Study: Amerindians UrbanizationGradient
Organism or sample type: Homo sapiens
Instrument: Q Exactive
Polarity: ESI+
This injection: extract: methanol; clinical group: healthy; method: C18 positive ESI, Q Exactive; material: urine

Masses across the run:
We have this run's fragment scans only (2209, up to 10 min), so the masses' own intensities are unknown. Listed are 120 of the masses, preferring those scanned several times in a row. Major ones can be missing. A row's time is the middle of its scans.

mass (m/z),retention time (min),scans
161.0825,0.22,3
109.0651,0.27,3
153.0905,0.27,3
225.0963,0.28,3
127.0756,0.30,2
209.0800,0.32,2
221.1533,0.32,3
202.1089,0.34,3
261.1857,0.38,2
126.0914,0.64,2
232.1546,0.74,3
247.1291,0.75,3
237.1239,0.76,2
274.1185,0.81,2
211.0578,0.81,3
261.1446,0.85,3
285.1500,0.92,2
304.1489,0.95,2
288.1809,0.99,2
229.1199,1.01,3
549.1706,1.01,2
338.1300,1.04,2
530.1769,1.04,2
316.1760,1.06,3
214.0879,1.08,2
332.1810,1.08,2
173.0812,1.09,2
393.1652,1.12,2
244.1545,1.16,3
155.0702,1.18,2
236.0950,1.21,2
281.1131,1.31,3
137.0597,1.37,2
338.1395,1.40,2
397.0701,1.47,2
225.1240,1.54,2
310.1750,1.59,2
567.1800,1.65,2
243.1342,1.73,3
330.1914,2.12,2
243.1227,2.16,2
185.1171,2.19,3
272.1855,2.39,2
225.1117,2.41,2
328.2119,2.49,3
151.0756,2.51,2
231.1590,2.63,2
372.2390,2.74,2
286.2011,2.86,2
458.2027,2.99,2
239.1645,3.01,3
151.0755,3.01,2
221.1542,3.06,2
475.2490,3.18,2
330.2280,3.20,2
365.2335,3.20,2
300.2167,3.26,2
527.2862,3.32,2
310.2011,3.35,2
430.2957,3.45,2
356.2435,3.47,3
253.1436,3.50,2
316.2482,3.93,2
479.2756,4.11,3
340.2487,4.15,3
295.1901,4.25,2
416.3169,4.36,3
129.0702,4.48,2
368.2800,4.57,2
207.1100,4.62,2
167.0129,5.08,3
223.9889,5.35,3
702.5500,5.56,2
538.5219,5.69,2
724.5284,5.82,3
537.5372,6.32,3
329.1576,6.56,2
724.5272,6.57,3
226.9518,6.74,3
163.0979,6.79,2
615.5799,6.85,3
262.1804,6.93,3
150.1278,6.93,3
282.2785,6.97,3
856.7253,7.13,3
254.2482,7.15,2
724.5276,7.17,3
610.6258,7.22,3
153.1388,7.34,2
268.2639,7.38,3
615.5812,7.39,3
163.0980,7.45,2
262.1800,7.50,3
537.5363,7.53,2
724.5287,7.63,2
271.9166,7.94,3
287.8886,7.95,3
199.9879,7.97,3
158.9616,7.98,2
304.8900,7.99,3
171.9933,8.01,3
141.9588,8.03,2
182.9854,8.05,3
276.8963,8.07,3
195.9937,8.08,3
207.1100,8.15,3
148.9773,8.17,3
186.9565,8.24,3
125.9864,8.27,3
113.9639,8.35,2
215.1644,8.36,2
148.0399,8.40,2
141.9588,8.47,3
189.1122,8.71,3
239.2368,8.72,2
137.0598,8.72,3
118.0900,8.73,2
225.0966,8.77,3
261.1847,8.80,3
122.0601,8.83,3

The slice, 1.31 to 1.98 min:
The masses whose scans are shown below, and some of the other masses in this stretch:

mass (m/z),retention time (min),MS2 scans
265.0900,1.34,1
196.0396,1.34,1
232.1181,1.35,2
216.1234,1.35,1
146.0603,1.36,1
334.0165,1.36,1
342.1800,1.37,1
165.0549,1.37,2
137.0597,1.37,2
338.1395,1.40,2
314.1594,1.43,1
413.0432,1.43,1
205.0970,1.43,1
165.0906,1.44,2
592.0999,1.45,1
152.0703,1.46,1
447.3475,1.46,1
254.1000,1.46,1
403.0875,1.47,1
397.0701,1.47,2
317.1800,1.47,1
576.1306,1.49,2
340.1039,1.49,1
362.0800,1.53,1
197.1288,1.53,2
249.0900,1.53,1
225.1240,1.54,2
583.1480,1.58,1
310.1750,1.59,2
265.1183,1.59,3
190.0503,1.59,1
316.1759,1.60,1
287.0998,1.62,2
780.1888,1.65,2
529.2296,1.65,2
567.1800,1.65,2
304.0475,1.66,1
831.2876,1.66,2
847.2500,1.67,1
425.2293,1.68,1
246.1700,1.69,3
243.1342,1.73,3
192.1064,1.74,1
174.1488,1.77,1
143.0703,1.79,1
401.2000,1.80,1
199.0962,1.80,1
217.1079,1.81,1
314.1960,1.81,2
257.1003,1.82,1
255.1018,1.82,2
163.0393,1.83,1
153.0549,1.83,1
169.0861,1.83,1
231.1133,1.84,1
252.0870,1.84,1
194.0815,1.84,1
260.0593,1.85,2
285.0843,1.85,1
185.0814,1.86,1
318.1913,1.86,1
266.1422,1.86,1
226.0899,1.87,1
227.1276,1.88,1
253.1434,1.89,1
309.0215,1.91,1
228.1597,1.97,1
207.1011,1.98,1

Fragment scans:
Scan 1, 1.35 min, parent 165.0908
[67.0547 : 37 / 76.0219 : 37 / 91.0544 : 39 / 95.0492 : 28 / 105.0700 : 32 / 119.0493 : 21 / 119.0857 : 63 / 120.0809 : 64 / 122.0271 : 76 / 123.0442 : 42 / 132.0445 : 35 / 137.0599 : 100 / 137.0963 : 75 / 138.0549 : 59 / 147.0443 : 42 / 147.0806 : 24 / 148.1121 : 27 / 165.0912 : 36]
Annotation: Precursor loses CO to 137.0963, C2H4 to 137.0599, C3H6 to 123.0442, CH2O2 to 119.0857. By mass alone: 137.0963 C9H13O+, 123.0442 C7H7O2+, 120.0809 C8H10N+, 119.0857 C9H11+, 105.0700 C8H9+, 95.0492 C6H7O+, 91.0544 C7H7+, 67.0547 C5H7+.

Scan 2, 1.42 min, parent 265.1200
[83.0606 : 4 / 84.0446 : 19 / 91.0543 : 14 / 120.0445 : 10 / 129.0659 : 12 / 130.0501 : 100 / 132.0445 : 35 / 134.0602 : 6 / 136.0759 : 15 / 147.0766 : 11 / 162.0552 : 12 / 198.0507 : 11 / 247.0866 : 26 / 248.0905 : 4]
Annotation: C13H17N2O4+; most likely C13H16N2O4 as [M+H]+. No structure assigned.
Chance of each structure for C13H16N2O4 [M+H]+:
Phenylacetylglutamine, NC(=O)CCC(NC(=O)Cc1ccccc1)C(=O)O, p=10%
not listed, p=90%
Peaks:
162.0552 C9H8NO2+ (loss of C4H9NO2)
147.0766 C5H11N2O3+ (loss of C8H6O)
136.0759 C8H10NO+ (loss of C5H7NO3)
134.0602 C8H8NO+ (loss of C5H9NO3)
132.0445 C8H6NO+ (loss of C5H11NO3)
130.0501 C5H8NO3+ (loss of C8H9NO)
129.0659 C5H9N2O2+ (loss of C8H8O2)
120.0445 C7H6NO+ (loss of C6H11NO3)
91.0543 C7H7+ (loss of C6H10N2O4)
84.0446 C4H6NO+ (loss of C9H11NO3)
83.0606 C4H7N2+ (loss of C9H10O4)

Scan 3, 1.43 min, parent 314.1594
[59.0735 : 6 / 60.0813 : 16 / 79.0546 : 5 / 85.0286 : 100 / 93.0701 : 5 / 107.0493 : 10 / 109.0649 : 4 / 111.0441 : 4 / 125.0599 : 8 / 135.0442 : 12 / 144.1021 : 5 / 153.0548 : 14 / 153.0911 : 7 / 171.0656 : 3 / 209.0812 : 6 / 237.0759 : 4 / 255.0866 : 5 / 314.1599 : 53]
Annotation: C15H24NO6+; most likely C15H23NO6 as [M+H]+. No structure assigned. Class: Fatty Acyls.
Peaks:
314.1599 C15H24NO6+ (precursor)
255.0866 C12H15O6+ (loss of C3H9N)
237.0759 C12H13O5+
209.0812 C11H13O4+ (loss of C4H11NO2)
153.0911 C9H13O2+ (loss of C6H11NO4)
153.0548 C8H9O3+ (loss of C7H15NO3)
144.1021 C7H14NO2+ (loss of C8H10O4)
135.0442 C8H7O2+ (loss of C7H17NO4)
125.0599 C7H9O2+ (loss of C8H15NO4)
109.0649 C7H9O+
107.0493 C7H7O+
93.0701 C7H9+
85.0286 C4H5O2+
79.0546 C6H7+
60.0813 C3H10N+

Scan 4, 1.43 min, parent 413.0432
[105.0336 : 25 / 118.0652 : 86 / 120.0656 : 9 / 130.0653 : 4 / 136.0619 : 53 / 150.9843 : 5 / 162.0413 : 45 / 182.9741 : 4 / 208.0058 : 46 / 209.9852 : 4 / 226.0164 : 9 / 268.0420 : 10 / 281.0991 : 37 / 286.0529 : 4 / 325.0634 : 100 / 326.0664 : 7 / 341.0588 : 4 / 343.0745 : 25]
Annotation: By mass alone: 162.0413 C6H4N5O+, 136.0619 C5H6N5+, 120.0656 C4H10NO3+, 118.0652 C8H8N+.

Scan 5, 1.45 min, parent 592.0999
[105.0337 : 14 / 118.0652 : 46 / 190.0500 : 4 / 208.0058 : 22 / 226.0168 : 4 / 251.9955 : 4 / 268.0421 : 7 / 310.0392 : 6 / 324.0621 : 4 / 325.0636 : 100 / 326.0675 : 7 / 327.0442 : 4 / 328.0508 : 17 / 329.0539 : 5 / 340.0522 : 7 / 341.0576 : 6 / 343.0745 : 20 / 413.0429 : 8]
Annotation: Formula candidates: C22H26NO16S+ 0.24. By mass alone: 118.0652 C8H8N+.

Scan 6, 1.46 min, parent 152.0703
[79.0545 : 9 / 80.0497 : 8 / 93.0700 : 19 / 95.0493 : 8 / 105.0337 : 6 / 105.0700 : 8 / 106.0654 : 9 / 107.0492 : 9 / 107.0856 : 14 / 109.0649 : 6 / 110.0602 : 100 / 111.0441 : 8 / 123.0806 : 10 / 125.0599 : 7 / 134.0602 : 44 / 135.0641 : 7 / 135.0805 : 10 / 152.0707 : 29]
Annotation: C8H10NO2+; most likely C8H9NO2 as [M+H]+. No structure assigned.
Chance of each structure for C8H9NO2 [M+H]+:
Acetaminophen, CC(=O)Nc1ccc(O)cc1, p=20%
2-methyl-3H-1,3-benzoxazol-2-ol, CC1(O)Nc2ccccc2O1, p=3%
not listed, p=77%
Peaks:
152.0707 C8H10NO2+ (precursor)
134.0602 C8H8NO+ (loss of H2O)
125.0599 C7H9O2+ (loss of HCN)
111.0441 C6H7O2+ (loss of C2H3N)
110.0602 C6H8NO+ (loss of C2H2O)
109.0649 C7H9O+ (loss of HNCO)
107.0492 C7H7O+ (loss of CH3NO)
106.0654 C7H8N+ (loss of CH2O2)
105.0337 C7H5O+ (loss of CH5NO)
95.0493 C6H7O+ (loss of C2H3NO)
93.0700 C7H9+ (loss of CHNO2)
80.0497 C5H6N+ (loss of C3H4O2)
79.0545 C6H7+ (loss of C2H3NO2)

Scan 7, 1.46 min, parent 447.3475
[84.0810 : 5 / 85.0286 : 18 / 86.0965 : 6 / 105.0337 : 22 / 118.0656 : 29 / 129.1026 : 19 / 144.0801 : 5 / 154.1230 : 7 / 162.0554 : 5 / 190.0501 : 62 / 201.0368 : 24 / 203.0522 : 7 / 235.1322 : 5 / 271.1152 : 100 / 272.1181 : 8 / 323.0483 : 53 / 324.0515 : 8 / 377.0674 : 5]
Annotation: By mass alone: 154.1230 C9H16NO+, 129.1026 C6H13N2O+, 118.0656 C8H8N+, 86.0965 C5H12N+, 85.0286 C4H5O2+.

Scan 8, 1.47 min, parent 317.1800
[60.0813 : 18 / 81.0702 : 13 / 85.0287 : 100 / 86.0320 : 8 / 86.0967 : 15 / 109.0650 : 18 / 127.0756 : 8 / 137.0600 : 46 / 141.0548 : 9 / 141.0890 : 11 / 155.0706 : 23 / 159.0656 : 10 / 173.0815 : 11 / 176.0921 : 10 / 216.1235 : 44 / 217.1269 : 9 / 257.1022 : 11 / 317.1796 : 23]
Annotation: Tentatively the lipid CAR 8:2;O2 (C15H25NO6, [M+H]+). The selected precursor is its M+1 isotope peak.

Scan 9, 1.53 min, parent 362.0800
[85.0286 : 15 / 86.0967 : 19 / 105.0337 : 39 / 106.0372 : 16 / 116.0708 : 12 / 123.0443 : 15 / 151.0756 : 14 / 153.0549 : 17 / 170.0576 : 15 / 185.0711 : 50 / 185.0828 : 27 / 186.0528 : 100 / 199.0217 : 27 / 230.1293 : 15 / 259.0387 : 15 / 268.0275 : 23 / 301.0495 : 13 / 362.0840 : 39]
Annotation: Formula candidates: C16H16N3O5S+ 0.08. By mass alone: 153.0549 C8H9O3+, 123.0443 C7H7O2+, 116.0708 C5H10NO2+, 86.0967 C5H12N+, 85.0286 C4H5O2+.

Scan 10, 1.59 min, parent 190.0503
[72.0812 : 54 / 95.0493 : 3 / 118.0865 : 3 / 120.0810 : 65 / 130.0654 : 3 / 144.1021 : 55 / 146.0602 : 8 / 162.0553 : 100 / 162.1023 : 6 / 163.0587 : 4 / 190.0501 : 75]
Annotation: C10H8NO3+; most likely C10H7NO3 as [M+H]+. No structure assigned.

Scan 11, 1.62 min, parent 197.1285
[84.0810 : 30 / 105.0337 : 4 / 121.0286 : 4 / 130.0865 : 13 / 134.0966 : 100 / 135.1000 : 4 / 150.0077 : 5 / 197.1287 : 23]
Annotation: Ion formula C10H17N2O2+; adduct and structure open.
Peaks:
197.1287 C10H17N2O2+ (precursor)
134.0966 C9H12N+ (loss of CH5NO2)
130.0865 C6H12NO2+ (loss of C4H5N)
84.0810 C5H10N+ (loss of C5H7NO2)

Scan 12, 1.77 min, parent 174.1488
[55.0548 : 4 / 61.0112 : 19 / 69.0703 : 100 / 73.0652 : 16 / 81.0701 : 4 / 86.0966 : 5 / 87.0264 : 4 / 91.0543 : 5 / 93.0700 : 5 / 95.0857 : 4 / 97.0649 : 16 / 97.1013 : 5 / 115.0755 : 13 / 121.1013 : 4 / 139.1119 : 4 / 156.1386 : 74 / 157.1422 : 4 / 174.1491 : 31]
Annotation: Level 3: related to the [M+H]+ ion of Aminocaproic acid, NCCCCCC(=O)O, with +C3H6 (+42.0470 Da). (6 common, 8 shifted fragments) Formula C9H19NO2, [M+H]+. The link is tentative.
Peaks:
174.1491 C9H20NO2+ (precursor)
156.1386 C9H18NO+ (loss of H2O)
139.1119 C9H15O+ (loss of H2O + NH3)
121.1013 C9H13+ (loss of 2 H2O + NH3)
115.0755 C6H11O2+ (loss of C3H9N)
97.1013 C7H13+ (loss of C2H7NO2)
97.0649 C6H9O+
95.0857 C7H11+
93.0700 C7H9+
86.0966 C5H12N+ (loss of C4H8O2)
73.0652 C4H9O+ (loss of C5H11NO)
69.0703 C5H9+ (loss of C4H11NO2)
55.0548 C4H7+ (loss of C5H13NO2)

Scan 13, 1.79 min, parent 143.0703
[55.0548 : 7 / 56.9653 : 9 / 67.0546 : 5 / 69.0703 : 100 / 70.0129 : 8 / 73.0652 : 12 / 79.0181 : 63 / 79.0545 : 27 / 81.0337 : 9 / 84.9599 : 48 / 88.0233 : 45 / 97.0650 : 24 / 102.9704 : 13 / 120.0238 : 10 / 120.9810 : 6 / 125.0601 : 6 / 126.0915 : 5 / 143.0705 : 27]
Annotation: Ion formula C7H11O3+; adduct and structure open. Possibly formed in the source.
Peaks:
143.0705 C7H11O3+ (precursor)
125.0601 C7H9O2+ (loss of H2O)
97.0650 C6H9O+ (loss of CH2O2)
81.0337 C5H5O+ (loss of C2H6O2)
79.0545 C6H7+ (loss of CH2O2 + H2O)
79.0181 C5H3O+
73.0652 C4H9O+ (loss of C3H2O2)
69.0703 C5H9+ (loss of C2H2O3)
67.0546 C5H7+ (loss of C2H4O3)
55.0548 C4H7+ (loss of C3H4O3)

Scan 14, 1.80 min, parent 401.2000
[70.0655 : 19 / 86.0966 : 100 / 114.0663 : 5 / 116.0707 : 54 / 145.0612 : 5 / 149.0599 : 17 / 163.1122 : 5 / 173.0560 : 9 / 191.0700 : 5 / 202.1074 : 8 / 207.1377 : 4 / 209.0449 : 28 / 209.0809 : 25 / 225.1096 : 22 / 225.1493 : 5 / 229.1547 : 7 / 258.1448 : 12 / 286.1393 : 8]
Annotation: By mass alone: 173.0560 C6H9N2O4+, 163.1122 C11H15O+, 116.0707 C5H10NO2+, 86.0966 C5H12N+, 70.0655 C4H8N+.

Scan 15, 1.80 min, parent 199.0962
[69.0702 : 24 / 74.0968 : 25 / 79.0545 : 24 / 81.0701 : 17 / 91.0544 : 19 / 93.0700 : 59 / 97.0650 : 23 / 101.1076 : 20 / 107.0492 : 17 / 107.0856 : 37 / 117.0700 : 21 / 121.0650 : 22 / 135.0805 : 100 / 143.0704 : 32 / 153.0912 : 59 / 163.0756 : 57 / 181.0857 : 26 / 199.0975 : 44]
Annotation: C10H15O4+; most likely C10H14O4 as [M+H]+. No structure assigned. This scan alone may not settle the call.
Peaks:
199.0975 C10H15O4+ (precursor)
181.0857 C10H13O3+ (loss of H2O)
163.0756 C10H11O2+ (loss of 2 H2O)
153.0912 C9H13O2+ (loss of CH2O2)
143.0704 C7H11O3+ (loss of C3H4O)
135.0805 C9H11O+ (loss of CH2O2 + H2O)
121.0650 C8H9O+ (loss of C2H6O3)
117.0700 C9H9+
107.0856 C8H11+ (loss of C2H4O4)
107.0492 C7H7O+ (loss of C3H8O3)
97.0650 C6H9O+ (loss of C4H6O3)
93.0700 C7H9+ (loss of C3H6O4)
91.0544 C7H7+ (loss of C3H8O4)
81.0701 C6H9+ (loss of C4H6O4)
79.0545 C6H7+ (loss of C4H8O4)
69.0702 C5H9+ (loss of C5H6O4)

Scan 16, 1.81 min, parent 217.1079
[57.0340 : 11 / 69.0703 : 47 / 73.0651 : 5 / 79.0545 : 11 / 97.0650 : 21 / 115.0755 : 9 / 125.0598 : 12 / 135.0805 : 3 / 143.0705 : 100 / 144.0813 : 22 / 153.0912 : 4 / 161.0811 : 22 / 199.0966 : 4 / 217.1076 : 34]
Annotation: C10H17O5+; most likely C10H16O5 as [M+H]+. No structure assigned.
Peaks:
217.1076 C10H17O5+ (precursor)
199.0966 C10H15O4+ (loss of H2O)
161.0811 C7H13O4+ (loss of C3H4O)
153.0912 C9H13O2+ (loss of CH2O2 + H2O)
143.0705 C7H11O3+ (loss of C3H6O2)
125.0598 C7H9O2+ (loss of C3H8O3)
115.0755 C6H11O2+ (loss of C4H6O3)
97.0650 C6H9O+ (loss of C4H8O4)
79.0545 C6H7+ (loss of C4H10O5)
73.0651 C4H9O+ (loss of C6H8O4)
69.0703 C5H9+ (loss of C5H8O5)
57.0340 C3H5O+ (loss of C7H12O4)

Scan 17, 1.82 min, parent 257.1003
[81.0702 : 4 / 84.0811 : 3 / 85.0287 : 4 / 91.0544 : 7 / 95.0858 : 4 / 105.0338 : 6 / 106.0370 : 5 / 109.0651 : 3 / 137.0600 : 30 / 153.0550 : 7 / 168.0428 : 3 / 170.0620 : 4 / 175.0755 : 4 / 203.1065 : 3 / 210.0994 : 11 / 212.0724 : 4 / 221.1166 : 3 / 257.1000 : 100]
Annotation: [M+Na]+ of C11H14N4O2; best candidate, uncertain: epirizole, COc1cc(C)nc(-n2nc(C)cc2OC)n1.
Chance of each structure for C11H14N4O2 [M+Na]+:
epirizole, COc1cc(C)nc(-n2nc(C)cc2OC)n1, p=56%
not listed, p=44%
Peaks:
257.1000 C11H14N4NaO2+ (precursor)
203.1065 C11H13N3O+•
168.0428 C9H7NNaO+ (loss of C2H7N3O)
153.0550 C9H8NNa+•
137.0600 C8H9O2+ (loss of C3H5N4Na)
109.0651 C7H9O+ (loss of C4H5N4NaO)
106.0370 C3H5N3Na+ (loss of C8H9NO2)
105.0338 C7H5O+ (loss of C4H9N4NaO)
95.0858 C7H11+ (loss of C4H3N4NaO2)
91.0544 C7H7+ (loss of C4H7N4NaO2)
85.0287 C4H5O2+ (loss of C7H9N4Na)
84.0811 C5H10N+ (loss of C6H4N3NaO2)
81.0702 C6H9+ (loss of C5H5N4NaO2)

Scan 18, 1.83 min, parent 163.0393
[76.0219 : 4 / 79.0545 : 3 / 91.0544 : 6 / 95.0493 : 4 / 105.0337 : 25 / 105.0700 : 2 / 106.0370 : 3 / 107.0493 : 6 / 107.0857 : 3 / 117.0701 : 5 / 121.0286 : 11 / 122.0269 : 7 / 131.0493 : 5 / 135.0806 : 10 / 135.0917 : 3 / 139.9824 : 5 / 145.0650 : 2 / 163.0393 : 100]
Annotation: C9H7O3+; most likely C9H6O3 as [M+H]+. No structure assigned.
Peaks:
163.0393 C9H7O3+ (precursor)
121.0286 C7H5O2+ (loss of C2H2O)
107.0493 C7H7O+ (loss of C2O2)
105.0337 C7H5O+ (loss of C2H2O2)
91.0544 C7H7+ (loss of C2O3)
79.0545 C6H7+ (loss of C3O3)

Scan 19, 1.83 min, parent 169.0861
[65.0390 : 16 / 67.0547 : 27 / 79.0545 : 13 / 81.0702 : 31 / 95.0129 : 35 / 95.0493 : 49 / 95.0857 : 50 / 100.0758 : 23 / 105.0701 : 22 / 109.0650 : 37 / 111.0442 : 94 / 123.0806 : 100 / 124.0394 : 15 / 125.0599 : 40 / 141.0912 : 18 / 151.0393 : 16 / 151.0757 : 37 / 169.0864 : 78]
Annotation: Ion formula C9H13O3+; adduct and structure open.
Chance of each structure for C9H12O3 [M+H]+:
3-methyl-2-(3-oxobutyl)-2H-furan-5-one, CC(=O)CCC1OC(=O)C=C1C, p=13%
Epoxyoxophorone, CC1(C)CC(=O)C2OC2(C)C1=O, p=4%
2-(3-oxobutyl)cyclopentane-1,3-dione, CC(=O)CCC1C(=O)CCC1=O, p=3%
CC(=O)CCC1=C(C)COC1=O (in silico), p=3%
not listed, p=77%
Peaks:
169.0864 C9H13O3+ (precursor)
151.0757 C9H11O2+ (loss of H2O)
141.0912 C8H13O2+ (loss of CO)
125.0599 C7H9O2+ (loss of C2H4O)
123.0806 C8H11O+ (loss of CH2O2)
111.0442 C6H7O2+ (loss of C3H6O)
109.0650 C7H9O+ (loss of C2H4O2)
105.0701 C8H9+ (loss of CH2O2 + H2O)
95.0857 C7H11+ (loss of C2H2O3)
95.0493 C6H7O+ (loss of C3H6O2)
95.0129 C5H3O2+ (loss of C4H10O)
81.0702 C6H9+ (loss of C3H4O3)
79.0545 C6H7+ (loss of C3H6O3)
67.0547 C5H7+ (loss of C4H6O3)
65.0390 C5H5+ (loss of C4H8O3)

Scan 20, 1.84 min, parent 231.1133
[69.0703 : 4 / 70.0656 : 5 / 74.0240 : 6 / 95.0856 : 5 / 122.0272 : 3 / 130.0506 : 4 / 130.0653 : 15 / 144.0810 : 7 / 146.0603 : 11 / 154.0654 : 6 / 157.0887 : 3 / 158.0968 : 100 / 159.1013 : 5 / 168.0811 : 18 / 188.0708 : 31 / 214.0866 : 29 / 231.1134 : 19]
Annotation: [M+H]+ of Tetrahydroharman-3-carboxylic acid (C13H14N2O2); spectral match. N1C(C(=O)O)Cc2c([nH]c3ccccc23)C1C.
Peaks:
231.1134 C13H15N2O2+ (precursor)
214.0866 C13H12NO2+ (loss of NH3)
188.0708 C11H10NO2+ (loss of C2H5N)
168.0811 C12H10N+ (loss of CH5NO2)
158.0968 C11H12N+ (loss of C2H3NO2)
154.0654 C11H8N+ (loss of C2H7NO2)
146.0603 C9H8NO+ (loss of C4H7NO)
144.0810 C10H10N+ (loss of C3H5NO2)
130.0653 C9H8N+ indolylmethyl (quinolinium)
74.0240 C2H4NO2+ (loss of C11H11N)

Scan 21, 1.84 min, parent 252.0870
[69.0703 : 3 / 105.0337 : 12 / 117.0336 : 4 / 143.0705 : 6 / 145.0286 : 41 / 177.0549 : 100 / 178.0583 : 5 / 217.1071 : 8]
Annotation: Ion formula C12H14NO5+; adduct and structure open.
Peaks:
177.0549 C10H9O3+ (loss of C2H5NO2)
145.0286 C9H5O2+ (loss of C3H9NO3)
143.0705 C7H11O3+ (loss of C5H3NO2)
105.0337 C7H5O+ (loss of C5H9NO4)

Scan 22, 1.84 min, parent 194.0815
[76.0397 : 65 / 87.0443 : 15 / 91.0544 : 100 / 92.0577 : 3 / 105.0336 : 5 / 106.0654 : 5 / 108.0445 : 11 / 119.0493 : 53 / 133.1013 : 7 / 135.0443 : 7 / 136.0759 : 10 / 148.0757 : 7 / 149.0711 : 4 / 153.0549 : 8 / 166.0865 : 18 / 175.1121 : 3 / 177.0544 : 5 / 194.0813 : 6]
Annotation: Ion formula C10H12NO3+; adduct and structure open. This scan alone may not settle the call.
Peaks:
194.0813 C10H12NO3+ (precursor)
177.0544 C10H9O3+ (loss of NH3)
166.0865 C9H12NO2+ (loss of CO)
153.0549 C8H9O3+ (loss of C2H3N)
148.0757 C9H10NO+ (loss of CH2O2)
136.0759 C8H10NO+ (loss of C2H2O2)
135.0443 C8H7O2+ (loss of C2H5NO)
119.0493 C8H7O+ (loss of C2H5NO2)
108.0445 C6H6NO+ (loss of C4H6O2)
106.0654 C7H8N+ (loss of C3H4O3)
105.0336 C7H5O+ (loss of C3H7NO2)
91.0544 C7H7+ (loss of C3H5NO3)
87.0443 C4H7O2+ (loss of C6H5NO)
76.0397 C2H6NO2+ (loss of C8H6O)

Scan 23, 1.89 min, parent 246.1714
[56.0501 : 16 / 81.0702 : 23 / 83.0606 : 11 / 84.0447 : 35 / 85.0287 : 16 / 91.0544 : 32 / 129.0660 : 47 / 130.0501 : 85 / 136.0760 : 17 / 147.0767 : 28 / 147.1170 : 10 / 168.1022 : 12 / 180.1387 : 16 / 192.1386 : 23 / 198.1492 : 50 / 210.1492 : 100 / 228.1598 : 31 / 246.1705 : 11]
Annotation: Ion formula C12H24NO4+; adduct and structure open.
Peaks:
246.1705 C12H24NO4+ (precursor)
228.1598 C12H22NO3+ (loss of H2O)
210.1492 C12H20NO2+ (loss of 2 H2O)
198.1492 C11H20NO2+ (loss of CH4O2)
192.1386 C12H18NO+ (loss of 3 H2O)
180.1387 C11H18NO+
168.1022 C9H14NO2+
147.1170 C11H15+
130.0501 C5H8NO3+ (loss of C7H16O)
91.0544 C7H7+
85.0287 C4H5O2+ (loss of C8H19NO2)
84.0447 C4H6NO+ (loss of C8H18O3)
81.0702 C6H9+ (loss of C6H15NO4)
56.0501 C3H6N+ (loss of C9H18O4)

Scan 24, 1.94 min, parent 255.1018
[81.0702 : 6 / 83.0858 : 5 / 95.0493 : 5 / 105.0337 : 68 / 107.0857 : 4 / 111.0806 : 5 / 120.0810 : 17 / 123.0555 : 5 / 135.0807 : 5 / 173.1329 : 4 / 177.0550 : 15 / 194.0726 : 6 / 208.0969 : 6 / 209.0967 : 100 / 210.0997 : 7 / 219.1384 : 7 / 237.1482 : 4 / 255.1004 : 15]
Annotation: [M+H]+ of C16H14O3. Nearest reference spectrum Ketoprofen, CC(C(=O)O)c1cccc(C(=O)c2ccccc2)c1; the fit is partial, so an isomer is as likely.
Peaks:
255.1004 C16H15O3+ (precursor)
209.0967 C15H13O+ (loss of CH2O2)
177.0550 C10H9O3+ (loss of C6H6)
105.0337 C7H5O+ (loss of C9H10O2)
95.0493 C6H7O+ (loss of C10H8O2)

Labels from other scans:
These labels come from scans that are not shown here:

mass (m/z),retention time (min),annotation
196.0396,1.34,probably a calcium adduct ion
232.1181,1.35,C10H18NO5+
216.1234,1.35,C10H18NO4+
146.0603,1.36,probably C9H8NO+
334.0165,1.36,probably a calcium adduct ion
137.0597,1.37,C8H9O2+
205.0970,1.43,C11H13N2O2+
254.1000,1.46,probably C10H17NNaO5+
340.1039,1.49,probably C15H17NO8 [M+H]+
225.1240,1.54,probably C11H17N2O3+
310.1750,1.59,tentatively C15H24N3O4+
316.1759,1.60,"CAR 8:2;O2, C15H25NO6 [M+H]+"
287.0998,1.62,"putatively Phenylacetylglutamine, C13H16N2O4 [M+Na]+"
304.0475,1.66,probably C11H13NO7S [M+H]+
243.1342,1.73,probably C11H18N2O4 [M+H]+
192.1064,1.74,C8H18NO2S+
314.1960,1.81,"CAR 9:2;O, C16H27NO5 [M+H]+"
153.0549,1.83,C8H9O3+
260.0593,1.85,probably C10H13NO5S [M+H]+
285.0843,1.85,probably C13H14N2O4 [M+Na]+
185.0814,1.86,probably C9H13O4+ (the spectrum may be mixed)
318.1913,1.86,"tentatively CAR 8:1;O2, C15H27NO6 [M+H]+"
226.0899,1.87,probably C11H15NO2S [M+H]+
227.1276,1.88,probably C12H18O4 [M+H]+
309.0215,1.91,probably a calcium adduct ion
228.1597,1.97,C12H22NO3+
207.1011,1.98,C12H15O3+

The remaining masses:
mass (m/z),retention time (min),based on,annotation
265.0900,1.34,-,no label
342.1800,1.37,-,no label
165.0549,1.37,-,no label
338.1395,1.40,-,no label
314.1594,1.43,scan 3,probably C15H23NO6 [M+H]+
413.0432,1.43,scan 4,no label
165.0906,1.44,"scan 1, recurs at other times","no label (perhaps background, or a peak's tail)"
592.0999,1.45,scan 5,no label
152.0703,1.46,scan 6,probably C8H9NO2 [M+H]+
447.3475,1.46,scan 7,no label
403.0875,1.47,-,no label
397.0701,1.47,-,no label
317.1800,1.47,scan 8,perhaps an isotope peak of C15H26NO6+
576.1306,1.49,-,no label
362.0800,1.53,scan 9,no label
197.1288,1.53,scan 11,C10H17N2O2+
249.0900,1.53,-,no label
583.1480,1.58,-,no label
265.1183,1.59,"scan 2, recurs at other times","probably C13H16N2O4 [M+H]+ (perhaps background, or a peak's tail)"
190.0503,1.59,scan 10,probably C10H7NO3 [M+H]+
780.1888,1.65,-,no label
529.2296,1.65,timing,probably [2M+H]+ of the molecule that gives 287.0998 (putatively Phenylacetylglutamine)
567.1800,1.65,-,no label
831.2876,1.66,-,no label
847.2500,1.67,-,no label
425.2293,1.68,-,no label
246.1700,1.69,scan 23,C12H24NO4+
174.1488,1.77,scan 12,probably C9H19NO2 [M+H]+
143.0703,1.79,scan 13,C7H11O3+
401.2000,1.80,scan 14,no label
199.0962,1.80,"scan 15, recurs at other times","probably C10H14O4 [M+H]+ (perhaps background, or a peak's tail)"
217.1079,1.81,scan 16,probably C10H16O5 [M+H]+
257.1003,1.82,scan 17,"tentatively epirizole, C11H14N4O2 [M+Na]+"
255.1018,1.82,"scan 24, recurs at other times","tentatively Ketoprofen or an isomer, C16H14O3 [M+H]+ (perhaps background, or a peak's tail)"
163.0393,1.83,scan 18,probably C9H6O3 [M+H]+
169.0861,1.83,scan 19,C9H13O3+
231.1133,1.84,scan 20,"putatively Tetrahydroharman-3-carboxylic acid, C13H14N2O2 [M+H]+"
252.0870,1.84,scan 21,C12H14NO5+
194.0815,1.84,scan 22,probably C10H12NO3+
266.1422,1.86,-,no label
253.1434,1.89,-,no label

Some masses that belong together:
- At 1.62 min, 2 masses probably come from one molecule, putatively Phenylacetylglutamine (C13H16N2O4): 287.0998 [M+Na]+ and 529.2296 [2M+H]+.